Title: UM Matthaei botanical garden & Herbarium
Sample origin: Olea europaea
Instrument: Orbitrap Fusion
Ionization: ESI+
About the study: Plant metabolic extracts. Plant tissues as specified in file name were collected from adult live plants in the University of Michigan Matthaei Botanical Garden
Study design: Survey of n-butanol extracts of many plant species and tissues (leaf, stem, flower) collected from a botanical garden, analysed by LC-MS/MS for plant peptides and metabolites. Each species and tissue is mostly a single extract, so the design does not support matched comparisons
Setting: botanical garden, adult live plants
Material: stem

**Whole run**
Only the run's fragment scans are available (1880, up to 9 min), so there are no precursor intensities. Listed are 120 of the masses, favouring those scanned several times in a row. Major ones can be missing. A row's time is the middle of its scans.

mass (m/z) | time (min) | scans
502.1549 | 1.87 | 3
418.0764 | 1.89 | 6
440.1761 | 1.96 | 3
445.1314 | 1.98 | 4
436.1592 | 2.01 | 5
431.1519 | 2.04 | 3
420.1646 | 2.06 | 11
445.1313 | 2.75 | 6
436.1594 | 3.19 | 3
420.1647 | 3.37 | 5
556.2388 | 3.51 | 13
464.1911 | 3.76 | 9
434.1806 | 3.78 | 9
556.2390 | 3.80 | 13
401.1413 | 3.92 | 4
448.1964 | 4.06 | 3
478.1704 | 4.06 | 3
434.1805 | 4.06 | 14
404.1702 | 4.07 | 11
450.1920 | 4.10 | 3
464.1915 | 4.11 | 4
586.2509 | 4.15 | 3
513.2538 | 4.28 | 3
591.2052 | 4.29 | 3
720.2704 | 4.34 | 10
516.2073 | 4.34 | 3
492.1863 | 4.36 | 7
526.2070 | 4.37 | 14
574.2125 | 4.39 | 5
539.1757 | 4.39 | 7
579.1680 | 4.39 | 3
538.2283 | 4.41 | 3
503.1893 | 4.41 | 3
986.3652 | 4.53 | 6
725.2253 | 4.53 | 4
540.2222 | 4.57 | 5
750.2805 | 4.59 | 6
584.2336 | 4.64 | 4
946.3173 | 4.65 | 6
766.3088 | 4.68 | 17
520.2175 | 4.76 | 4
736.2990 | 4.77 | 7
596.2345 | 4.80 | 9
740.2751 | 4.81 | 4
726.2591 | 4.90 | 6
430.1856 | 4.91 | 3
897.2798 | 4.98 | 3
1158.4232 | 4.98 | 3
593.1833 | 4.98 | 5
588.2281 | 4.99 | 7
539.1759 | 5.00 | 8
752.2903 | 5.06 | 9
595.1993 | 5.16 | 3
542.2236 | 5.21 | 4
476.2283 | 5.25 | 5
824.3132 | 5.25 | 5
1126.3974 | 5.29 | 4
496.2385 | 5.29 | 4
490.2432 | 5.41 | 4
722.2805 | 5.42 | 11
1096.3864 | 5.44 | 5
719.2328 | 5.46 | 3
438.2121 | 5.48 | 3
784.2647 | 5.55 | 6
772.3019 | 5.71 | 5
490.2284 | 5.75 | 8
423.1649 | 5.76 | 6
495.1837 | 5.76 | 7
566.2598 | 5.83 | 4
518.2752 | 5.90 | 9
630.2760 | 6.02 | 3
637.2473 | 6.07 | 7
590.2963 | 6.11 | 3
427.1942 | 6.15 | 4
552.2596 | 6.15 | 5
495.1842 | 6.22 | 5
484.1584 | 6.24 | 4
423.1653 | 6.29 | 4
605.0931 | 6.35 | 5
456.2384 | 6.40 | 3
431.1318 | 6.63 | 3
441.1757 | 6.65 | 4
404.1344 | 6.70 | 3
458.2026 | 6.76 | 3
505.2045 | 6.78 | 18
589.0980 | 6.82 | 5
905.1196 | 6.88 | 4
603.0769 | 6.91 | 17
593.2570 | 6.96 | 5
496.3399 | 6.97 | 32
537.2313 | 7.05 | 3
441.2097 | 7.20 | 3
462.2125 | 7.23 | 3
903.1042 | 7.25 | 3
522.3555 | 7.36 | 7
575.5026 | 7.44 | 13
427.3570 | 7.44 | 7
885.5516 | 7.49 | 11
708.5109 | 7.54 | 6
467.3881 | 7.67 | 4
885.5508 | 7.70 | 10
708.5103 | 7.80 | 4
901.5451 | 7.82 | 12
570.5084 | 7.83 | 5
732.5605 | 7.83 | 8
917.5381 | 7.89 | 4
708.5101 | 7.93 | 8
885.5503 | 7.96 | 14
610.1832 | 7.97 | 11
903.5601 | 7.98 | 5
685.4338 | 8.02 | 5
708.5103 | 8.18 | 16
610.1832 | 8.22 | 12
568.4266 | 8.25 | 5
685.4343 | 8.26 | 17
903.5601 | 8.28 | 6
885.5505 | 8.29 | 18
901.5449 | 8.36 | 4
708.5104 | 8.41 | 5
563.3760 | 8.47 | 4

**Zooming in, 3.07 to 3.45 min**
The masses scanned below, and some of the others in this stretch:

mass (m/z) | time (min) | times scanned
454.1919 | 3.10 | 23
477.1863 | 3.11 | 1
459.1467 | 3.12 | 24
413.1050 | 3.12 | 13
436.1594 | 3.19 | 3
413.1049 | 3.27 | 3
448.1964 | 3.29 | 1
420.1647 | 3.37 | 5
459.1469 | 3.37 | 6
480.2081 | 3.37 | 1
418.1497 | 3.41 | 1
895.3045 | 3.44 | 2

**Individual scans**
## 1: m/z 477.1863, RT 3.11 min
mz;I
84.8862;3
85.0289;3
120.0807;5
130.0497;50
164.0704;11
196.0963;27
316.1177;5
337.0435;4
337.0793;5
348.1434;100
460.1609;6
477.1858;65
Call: Neutral losses: C5H7NO3 to 348.1434. Tentative formulas, best first: C23H29N2O9+, score 0.90. Assuming C23H29N2O9+: fragments: 460.1609 C23H26NO9+, 348.1434 C18H22NO6+, 316.1177 C17H18NO5+, 196.0963 C10H14NO3+, 164.0704 C9H10NO2+, 130.0497 C5H8NO3+, 120.0807 C8H10N+. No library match.

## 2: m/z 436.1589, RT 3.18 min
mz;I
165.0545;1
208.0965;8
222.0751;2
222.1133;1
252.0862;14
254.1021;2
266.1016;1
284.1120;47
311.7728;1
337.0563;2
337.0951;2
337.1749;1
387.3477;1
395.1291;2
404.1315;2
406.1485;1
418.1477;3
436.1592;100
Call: Tentative formulas, best first: C21H26NO9+, score 0.87. Top candidate: [M+H]+ of C21H25NO9. Assuming C21H26NO9+: peaks explained: 418.1477 C21H24NO8+, 284.1120 C13H18NO6+, 252.0862 C12H14NO5+, 208.0965 C11H14NO3+. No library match.

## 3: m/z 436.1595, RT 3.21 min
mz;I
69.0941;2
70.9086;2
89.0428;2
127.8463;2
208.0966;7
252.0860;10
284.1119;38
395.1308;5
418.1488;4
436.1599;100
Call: Level 4: C21H26NO9+.
Fragment ions:
  208.0966 = C11H14NO3+
  252.0860 = C12H14NO5+
  284.1119 = C13H18NO6+
  418.1488 = C21H24NO8+ (loss of H2O)
  436.1599 = precursor

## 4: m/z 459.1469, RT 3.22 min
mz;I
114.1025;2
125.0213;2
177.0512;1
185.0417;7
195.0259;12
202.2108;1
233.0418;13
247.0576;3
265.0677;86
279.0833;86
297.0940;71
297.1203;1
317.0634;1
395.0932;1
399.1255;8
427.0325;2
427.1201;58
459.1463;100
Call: Likely formula C18H28O12 ([M+Na]+, ion C18H28NaO12+). Confidence 0.99. Class: Prenol lipids.
Fragment ions:
  185.0417 = C6H10NaO5+
  195.0259 = C7H8NaO5+
  233.0418 = C10H10NaO5+
  265.0677 = C11H14NaO6+
  279.0833 = C12H16NaO6+
  297.0940 = C12H18NaO7+
  399.1255 = C16H24NaO10+ (loss of C2H4O2)
  427.1201 = C17H24NaO11+ (loss of CH4O)
  459.1463 = precursor

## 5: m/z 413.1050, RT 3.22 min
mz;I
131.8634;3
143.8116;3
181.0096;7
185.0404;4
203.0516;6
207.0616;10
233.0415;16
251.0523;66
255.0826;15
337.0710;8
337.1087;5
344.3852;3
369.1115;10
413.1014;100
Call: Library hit: Secologanoside 7-methyl ester; C16H22O11; [M+Na]+; C=CC1C(OC2OC(CO)C(O)C(O)C2O)OC=C(C(=O)O)C1CC(=O)O. A positional isomer or stereoisomer could give the same spectrum. Class: Lipids and lipid-like molecules / Prenol lipids.
Fragment ions:
  181.0096 = C6H6NaO5+
  203.0516 = C6H12NaO6+
  207.0616 = C9H12NaO4+
  233.0415 = C10H10NaO5+
  251.0523 = C10H12NaO6+
  255.0826 = C10H16NaO6+
  413.1014 = precursor

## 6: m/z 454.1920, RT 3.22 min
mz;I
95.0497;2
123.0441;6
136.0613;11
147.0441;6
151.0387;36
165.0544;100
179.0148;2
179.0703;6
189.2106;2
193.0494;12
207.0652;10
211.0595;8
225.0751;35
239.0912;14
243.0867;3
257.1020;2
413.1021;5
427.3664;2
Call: Likely formula C18H28O12 ([M+NH4]+, ion C18H32NO12+). Confidence 0.99. Class: Prenol lipids.
Fragment ions:
  123.0441 = C7H7O2+
  147.0441 = C9H7O2+
  151.0387 = C8H7O3+
  165.0544 = C9H9O3+
  179.0703 = C10H11O3+
  193.0494 = C10H9O4+
  207.0652 = C11H11O4+
  211.0595 = C10H11O5+
  225.0751 = C11H13O5+
  239.0912 = C12H15O5+
Chance of each structure for C18H28O12 [M+NH4]+:
  Alpigenoside, COC(=O)CC1C(C(=O)OC)=COC(OC2OC(CO)C(O)C(O)C2O)C1C(C)O (0.15)
  COC1OC(OC2OC(CO)C(O)C(O)C2O)C2C(=C1OC(C)=O)CC(O)C2(C)O (0.07)
  something else (0.78)

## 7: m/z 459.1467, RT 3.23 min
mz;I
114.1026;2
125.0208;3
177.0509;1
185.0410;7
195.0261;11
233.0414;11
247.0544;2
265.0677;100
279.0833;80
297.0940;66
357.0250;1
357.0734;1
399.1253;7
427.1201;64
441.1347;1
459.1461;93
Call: Likely formula C18H28O12 ([M+Na]+, ion C18H28NaO12+). Confidence 0.99. Class: Prenol lipids.
Fragment ions:
  185.0410 = C6H10NaO5+
  195.0261 = C7H8NaO5+
  233.0414 = C10H10NaO5+
  265.0677 = C11H14NaO6+
  279.0833 = C12H16NaO6+
  297.0940 = C12H18NaO7+
  399.1253 = C16H24NaO10+ (loss of C2H4O2)
  427.1201 = C17H24NaO11+ (loss of CH4O)
  459.1461 = precursor

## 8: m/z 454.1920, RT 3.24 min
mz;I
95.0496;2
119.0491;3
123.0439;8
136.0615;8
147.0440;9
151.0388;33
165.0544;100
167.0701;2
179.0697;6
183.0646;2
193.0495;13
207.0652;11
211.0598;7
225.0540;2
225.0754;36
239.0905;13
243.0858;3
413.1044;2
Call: Likely formula C18H28O12 ([M+NH4]+, ion C18H32NO12+). Confidence 0.99. Class: Prenol lipids.
Fragment ions:
  123.0439 = C7H7O2+
  147.0440 = C9H7O2+
  151.0388 = C8H7O3+
  165.0544 = C9H9O3+
  179.0697 = C10H11O3+
  193.0495 = C10H9O4+
  207.0652 = C11H11O4+
  211.0598 = C10H11O5+
  225.0754 = C11H13O5+
  239.0905 = C12H15O5+
Chance of each structure for C18H28O12 [M+NH4]+:
  Alpigenoside, COC(=O)CC1C(C(=O)OC)=COC(OC2OC(CO)C(O)C(O)C2O)C1C(C)O (0.15)
  COC1OC(OC2OC(CO)C(O)C(O)C2O)C2C(=C1OC(C)=O)CC(O)C2(C)O (0.07)
  something else (0.78)

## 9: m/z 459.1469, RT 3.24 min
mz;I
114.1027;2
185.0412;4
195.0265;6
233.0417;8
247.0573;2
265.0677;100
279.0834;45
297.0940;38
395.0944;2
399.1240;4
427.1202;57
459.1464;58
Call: Likely formula C18H28O12 ([M+Na]+, ion C18H28NaO12+). Confidence 0.99. Class: Prenol lipids.
Fragment ions:
  185.0412 = C6H10NaO5+
  195.0265 = C7H8NaO5+
  233.0417 = C10H10NaO5+
  265.0677 = C11H14NaO6+
  279.0834 = C12H16NaO6+
  297.0940 = C12H18NaO7+
  399.1240 = C16H24NaO10+ (loss of C2H4O2)
  427.1202 = C17H24NaO11+ (loss of CH4O)
  459.1464 = precursor

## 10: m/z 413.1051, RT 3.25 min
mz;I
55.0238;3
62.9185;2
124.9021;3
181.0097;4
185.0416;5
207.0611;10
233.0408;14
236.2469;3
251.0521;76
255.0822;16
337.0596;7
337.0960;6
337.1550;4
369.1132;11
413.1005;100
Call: Secologanoside 7-methyl ester, C16H22O11, [M+Na]+, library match (level 2). SMILES C=CC1C(OC2OC(CO)C(O)C(O)C2O)OC=C(C(=O)O)C1CC(=O)O Stereochemistry is not determined. Compound class: Lipids and lipid-like molecules / Prenol lipids.
Fragment ions:
  181.0097 = C6H6NaO5+
  185.0416 = C6H10NaO5+
  233.0408 = C10H10NaO5+
  251.0521 = C10H12NaO6+
  413.1005 = precursor

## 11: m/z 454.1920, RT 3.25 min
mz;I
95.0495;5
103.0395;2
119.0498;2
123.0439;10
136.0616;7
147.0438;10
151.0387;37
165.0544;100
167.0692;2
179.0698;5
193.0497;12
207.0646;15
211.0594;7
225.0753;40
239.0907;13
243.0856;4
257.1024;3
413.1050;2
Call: Likely formula C18H28O12 ([M+NH4]+, ion C18H32NO12+). Confidence 0.99. Class: Prenol lipids.
Fragment ions:
  95.0495 = C6H7O+
  123.0439 = C7H7O2+
  147.0438 = C9H7O2+
  151.0387 = C8H7O3+
  165.0544 = C9H9O3+
  179.0698 = C10H11O3+
  193.0497 = C10H9O4+
  207.0646 = C11H11O4+
  211.0594 = C10H11O5+
  225.0753 = C11H13O5+
  239.0907 = C12H15O5+
Chance of each structure for C18H28O12 [M+NH4]+:
  Alpigenoside, COC(=O)CC1C(C(=O)OC)=COC(OC2OC(CO)C(O)C(O)C2O)C1C(C)O (0.15)
  COC1OC(OC2OC(CO)C(O)C(O)C2O)C2C(=C1OC(C)=O)CC(O)C2(C)O (0.07)
  something else (0.78)

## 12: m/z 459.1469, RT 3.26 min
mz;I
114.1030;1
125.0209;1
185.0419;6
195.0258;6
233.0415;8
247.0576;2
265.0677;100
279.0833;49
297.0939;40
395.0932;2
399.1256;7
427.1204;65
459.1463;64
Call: Likely formula C18H28O12 ([M+Na]+, ion C18H28NaO12+). Confidence 0.99. Class: Prenol lipids.
Fragment ions:
  185.0419 = C6H10NaO5+
  195.0258 = C7H8NaO5+
  233.0415 = C10H10NaO5+
  265.0677 = C11H14NaO6+
  279.0833 = C12H16NaO6+
  297.0939 = C12H18NaO7+
  399.1256 = C16H24NaO10+ (loss of C2H4O2)
  427.1204 = C17H24NaO11+ (loss of CH4O)
  459.1463 = precursor

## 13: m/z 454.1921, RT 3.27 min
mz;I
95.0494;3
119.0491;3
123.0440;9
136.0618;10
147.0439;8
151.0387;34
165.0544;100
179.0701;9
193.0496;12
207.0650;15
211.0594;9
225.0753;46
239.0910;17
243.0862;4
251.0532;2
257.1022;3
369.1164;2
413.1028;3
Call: Likely formula C18H28O12 ([M+NH4]+, ion C18H32NO12+). Confidence 0.99. Class: Prenol lipids.
Fragment ions:
  123.0440 = C7H7O2+
  147.0439 = C9H7O2+
  151.0387 = C8H7O3+
  165.0544 = C9H9O3+
  179.0701 = C10H11O3+
  193.0496 = C10H9O4+
  207.0650 = C11H11O4+
  211.0594 = C10H11O5+
  225.0753 = C11H13O5+
  239.0910 = C12H15O5+
Chance of each structure for C18H28O12 [M+NH4]+:
  Alpigenoside, COC(=O)CC1C(C(=O)OC)=COC(OC2OC(CO)C(O)C(O)C2O)C1C(C)O (0.15)
  COC1OC(OC2OC(CO)C(O)C(O)C2O)C2C(=C1OC(C)=O)CC(O)C2(C)O (0.07)
  something else (0.78)

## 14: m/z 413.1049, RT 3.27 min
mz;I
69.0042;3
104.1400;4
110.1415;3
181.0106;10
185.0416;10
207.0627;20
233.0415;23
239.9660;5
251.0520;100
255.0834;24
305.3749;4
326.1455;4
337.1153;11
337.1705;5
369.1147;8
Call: C16H22O11, seen as [M+Na]+. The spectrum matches Secologanoside 7-methyl ester, C=CC1C(OC2OC(CO)C(O)C(O)C2O)OC=C(C(=O)O)C1CC(=O)O (MSI level 2). No standard was run, so an isomer is possible. Compound class: Prenol lipids.
Fragment ions:
  181.0106 = C6H6NaO5+
  185.0416 = C6H10NaO5+
  207.0627 = C9H12NaO4+
  233.0415 = C10H10NaO5+
  251.0520 = C10H12NaO6+
  255.0834 = C10H16NaO6+
  369.1147 = C15H22NaO9+ (loss of CO2)

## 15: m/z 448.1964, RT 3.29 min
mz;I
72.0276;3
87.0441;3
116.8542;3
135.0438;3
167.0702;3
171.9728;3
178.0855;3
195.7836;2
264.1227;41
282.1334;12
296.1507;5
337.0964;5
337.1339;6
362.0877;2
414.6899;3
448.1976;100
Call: [M+H]+ of C23H29NO8; a weak lead is COc1cc2c(cc1O)C(Cc1ccc(OC3OC(CO)C(O)C(O)C3O)cc1)NCC2 or something close to it. Confidence 0.51. Class: Isoquinolines and derivatives. A better scan would help confirm this.
Fragment ions:
  87.0441 = C4H7O2+
  135.0438 = C8H7O2+
  167.0702 = C9H11O3+
  178.0855 = C10H12NO2+
  264.1227 = C14H18NO4+
  282.1334 = C14H20NO5+
  362.0877 = C17H16NO8+ (loss of C6H14)
  448.1976 = precursor

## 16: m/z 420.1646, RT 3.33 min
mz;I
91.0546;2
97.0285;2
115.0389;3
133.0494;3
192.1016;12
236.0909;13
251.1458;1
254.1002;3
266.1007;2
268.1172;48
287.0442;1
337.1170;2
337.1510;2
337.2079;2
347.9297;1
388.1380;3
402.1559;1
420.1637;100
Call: Best ion formula, uncertain: C21H26NO8+. Confidence 0.64.
Fragment ions:
  91.0546 = C7H7+
  115.0389 = C5H7O3+
  133.0494 = C5H9O4+
  192.1016 = C11H14NO2+
  236.0909 = C12H14NO4+
  268.1172 = C13H18NO5+
  388.1380 = C20H22NO7+ (loss of CH4O)
  420.1637 = precursor

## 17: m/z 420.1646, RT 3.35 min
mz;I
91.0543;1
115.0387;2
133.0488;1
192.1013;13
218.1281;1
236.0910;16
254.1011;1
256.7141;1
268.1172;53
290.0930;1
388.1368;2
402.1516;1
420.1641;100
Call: Best ion formula, uncertain: C21H26NO8+. Confidence 0.64.
Fragment ions:
  192.1013 = C11H14NO2+
  236.0910 = C12H14NO4+
  268.1172 = C13H18NO5+
  420.1641 = precursor

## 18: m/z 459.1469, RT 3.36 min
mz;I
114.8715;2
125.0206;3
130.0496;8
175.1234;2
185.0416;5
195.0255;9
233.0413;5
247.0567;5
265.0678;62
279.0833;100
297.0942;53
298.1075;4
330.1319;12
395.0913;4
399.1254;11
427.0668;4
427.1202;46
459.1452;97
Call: Likely formula C18H28O12 ([M+Na]+, ion C18H28NaO12+). Confidence 0.98. Class: Prenol lipids.
Fragment ions:
  185.0416 = C6H10NaO5+
  195.0255 = C7H8NaO5+
  233.0413 = C10H10NaO5+
  247.0567 = C11H12NaO5+
  265.0678 = C11H14NaO6+
  279.0833 = C12H16NaO6+
  297.0942 = C12H18NaO7+
  399.1254 = C16H24NaO10+ (loss of C2H4O2)
  427.1202 = C17H24NaO11+ (loss of CH4O)
  459.1452 = precursor

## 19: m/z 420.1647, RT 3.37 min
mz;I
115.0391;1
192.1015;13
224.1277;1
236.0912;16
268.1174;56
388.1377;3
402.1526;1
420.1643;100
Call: Best ion formula, uncertain: C21H26NO8+. Confidence 0.64.
Fragment ions:
  192.1015 = C11H14NO2+
  236.0912 = C12H14NO4+
  268.1174 = C13H18NO5+
  388.1377 = C20H22NO7+ (loss of CH4O)
  420.1643 = precursor

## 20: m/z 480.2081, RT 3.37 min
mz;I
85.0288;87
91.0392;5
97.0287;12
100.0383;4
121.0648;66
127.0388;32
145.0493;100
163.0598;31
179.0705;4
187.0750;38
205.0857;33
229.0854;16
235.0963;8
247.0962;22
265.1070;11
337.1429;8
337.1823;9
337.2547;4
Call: [M+NH4]+ of C20H30O12; a weak lead is OCC1OC(OCCc2ccc(OC3OC(CO)C(O)C(O)C3O)cc2)C(O)C(O)C1O or something close to it. Confidence 0.51.
Fragment ions:
  85.0288 = C4H5O2+
  91.0392 = C3H7O3+
  97.0287 = C5H5O2+
  121.0648 = C8H9O+
  127.0388 = C6H7O3+
  145.0493 = C6H9O4+
  163.0598 = C6H11O5+
  179.0705 = C10H11O3+
  187.0750 = C12H11O2+
  205.0857 = C12H13O3+
  229.0854 = C14H13O3+
  235.0963 = C13H15O4+
  247.0962 = C14H15O4+

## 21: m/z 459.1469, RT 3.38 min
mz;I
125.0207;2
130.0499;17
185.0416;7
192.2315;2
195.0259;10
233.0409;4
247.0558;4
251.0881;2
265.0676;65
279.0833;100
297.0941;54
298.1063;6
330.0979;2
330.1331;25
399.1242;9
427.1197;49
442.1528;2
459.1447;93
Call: Likely formula C18H28O12 ([M+Na]+, ion C18H28NaO12+). Confidence 0.98. Class: Prenol lipids.
Fragment ions:
  185.0416 = C6H10NaO5+
  195.0259 = C7H8NaO5+
  265.0676 = C11H14NaO6+
  279.0833 = C12H16NaO6+
  297.0941 = C12H18NaO7+
  399.1242 = C16H24NaO10+ (loss of C2H4O2)
  427.1197 = C17H24NaO11+ (loss of CH4O)
  459.1447 = precursor

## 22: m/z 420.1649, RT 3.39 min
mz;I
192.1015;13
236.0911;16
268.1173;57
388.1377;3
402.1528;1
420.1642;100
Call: Best ion formula, uncertain: C21H26NO8+. Confidence 0.64.
Fragment ions:
  192.1015 = C11H14NO2+
  236.0911 = C12H14NO4+
  268.1173 = C13H18NO5+
  388.1377 = C20H22NO7+ (loss of CH4O)
  420.1642 = precursor

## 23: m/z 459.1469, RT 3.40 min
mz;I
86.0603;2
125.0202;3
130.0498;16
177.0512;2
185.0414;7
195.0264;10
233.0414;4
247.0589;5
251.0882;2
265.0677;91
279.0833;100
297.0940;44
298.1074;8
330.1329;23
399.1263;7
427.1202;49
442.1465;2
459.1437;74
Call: Neutral losses: CH4O to 427.1202, C6H10O5 to 297.0940, C6H12O6 to 279.0833. Low-mass fragments fit 130.0498 C5H8NO3+. Formula: undetermined. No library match.

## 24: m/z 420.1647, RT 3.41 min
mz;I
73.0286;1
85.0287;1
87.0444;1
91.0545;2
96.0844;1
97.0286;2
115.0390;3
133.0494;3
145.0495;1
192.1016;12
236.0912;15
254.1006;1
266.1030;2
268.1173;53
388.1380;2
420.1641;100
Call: Best ion formula, uncertain: C21H26NO8+. Confidence 0.64.
Fragment ions:
  115.0390 = C5H7O3+
  133.0494 = C5H9O4+
  192.1016 = C11H14NO2+
  236.0912 = C12H14NO4+
  268.1173 = C13H18NO5+
  420.1641 = precursor

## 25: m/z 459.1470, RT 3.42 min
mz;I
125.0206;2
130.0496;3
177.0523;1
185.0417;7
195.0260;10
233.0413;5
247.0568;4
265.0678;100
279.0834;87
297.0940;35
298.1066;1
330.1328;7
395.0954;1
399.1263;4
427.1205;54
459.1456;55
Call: Likely formula C18H28O12 ([M+Na]+, ion C18H28NaO12+). Confidence 0.99. Class: Prenol lipids.
Fragment ions:
  185.0417 = C6H10NaO5+
  195.0260 = C7H8NaO5+
  233.0413 = C10H10NaO5+
  247.0568 = C11H12NaO5+
  265.0678 = C11H14NaO6+
  279.0834 = C12H16NaO6+
  297.0940 = C12H18NaO7+
  399.1263 = C16H24NaO10+ (loss of C2H4O2)
  427.1205 = C17H24NaO11+ (loss of CH4O)
  459.1456 = precursor

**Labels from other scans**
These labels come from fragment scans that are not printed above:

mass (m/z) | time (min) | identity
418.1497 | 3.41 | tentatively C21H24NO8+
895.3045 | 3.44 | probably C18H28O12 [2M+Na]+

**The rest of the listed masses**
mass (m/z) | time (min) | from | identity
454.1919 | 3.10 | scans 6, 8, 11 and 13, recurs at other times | probably C18H28O12 [M+NH4]+ (perhaps background, or a peak's tail)
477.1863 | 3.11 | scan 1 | no label
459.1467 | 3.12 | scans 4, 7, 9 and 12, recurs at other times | probably C18H28O12 [M+Na]+ (perhaps background, or a peak's tail)
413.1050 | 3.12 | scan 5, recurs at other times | putatively Secologanoside 7-methyl ester or an isomer, C16H22O11 [M+Na]+ (perhaps background, or a peak's tail)
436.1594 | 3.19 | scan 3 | C21H26NO9+
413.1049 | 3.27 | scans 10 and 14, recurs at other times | putatively Secologanoside 7-methyl ester or an isomer, C16H22O11 [M+Na]+ (perhaps background, or a peak's tail)
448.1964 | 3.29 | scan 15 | tentatively COc1cc2c(cc1O)C(Cc1ccc(OC3OC(CO)C(O)C(O)C3O)cc1)NCC2 or an isomer, C23H29NO8 [M+H]+
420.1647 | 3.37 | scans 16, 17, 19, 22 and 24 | tentatively C21H26NO8+
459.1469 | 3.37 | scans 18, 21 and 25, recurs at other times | probably C18H28O12 [M+Na]+ (perhaps background, or a peak's tail)
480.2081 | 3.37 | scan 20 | tentatively OCC1OC(OCCc2ccc(OC3OC(CO)C(O)C(O)C3O)cc2)C(O)C(O)C1O or an isomer, C20H30O12 [M+NH4]+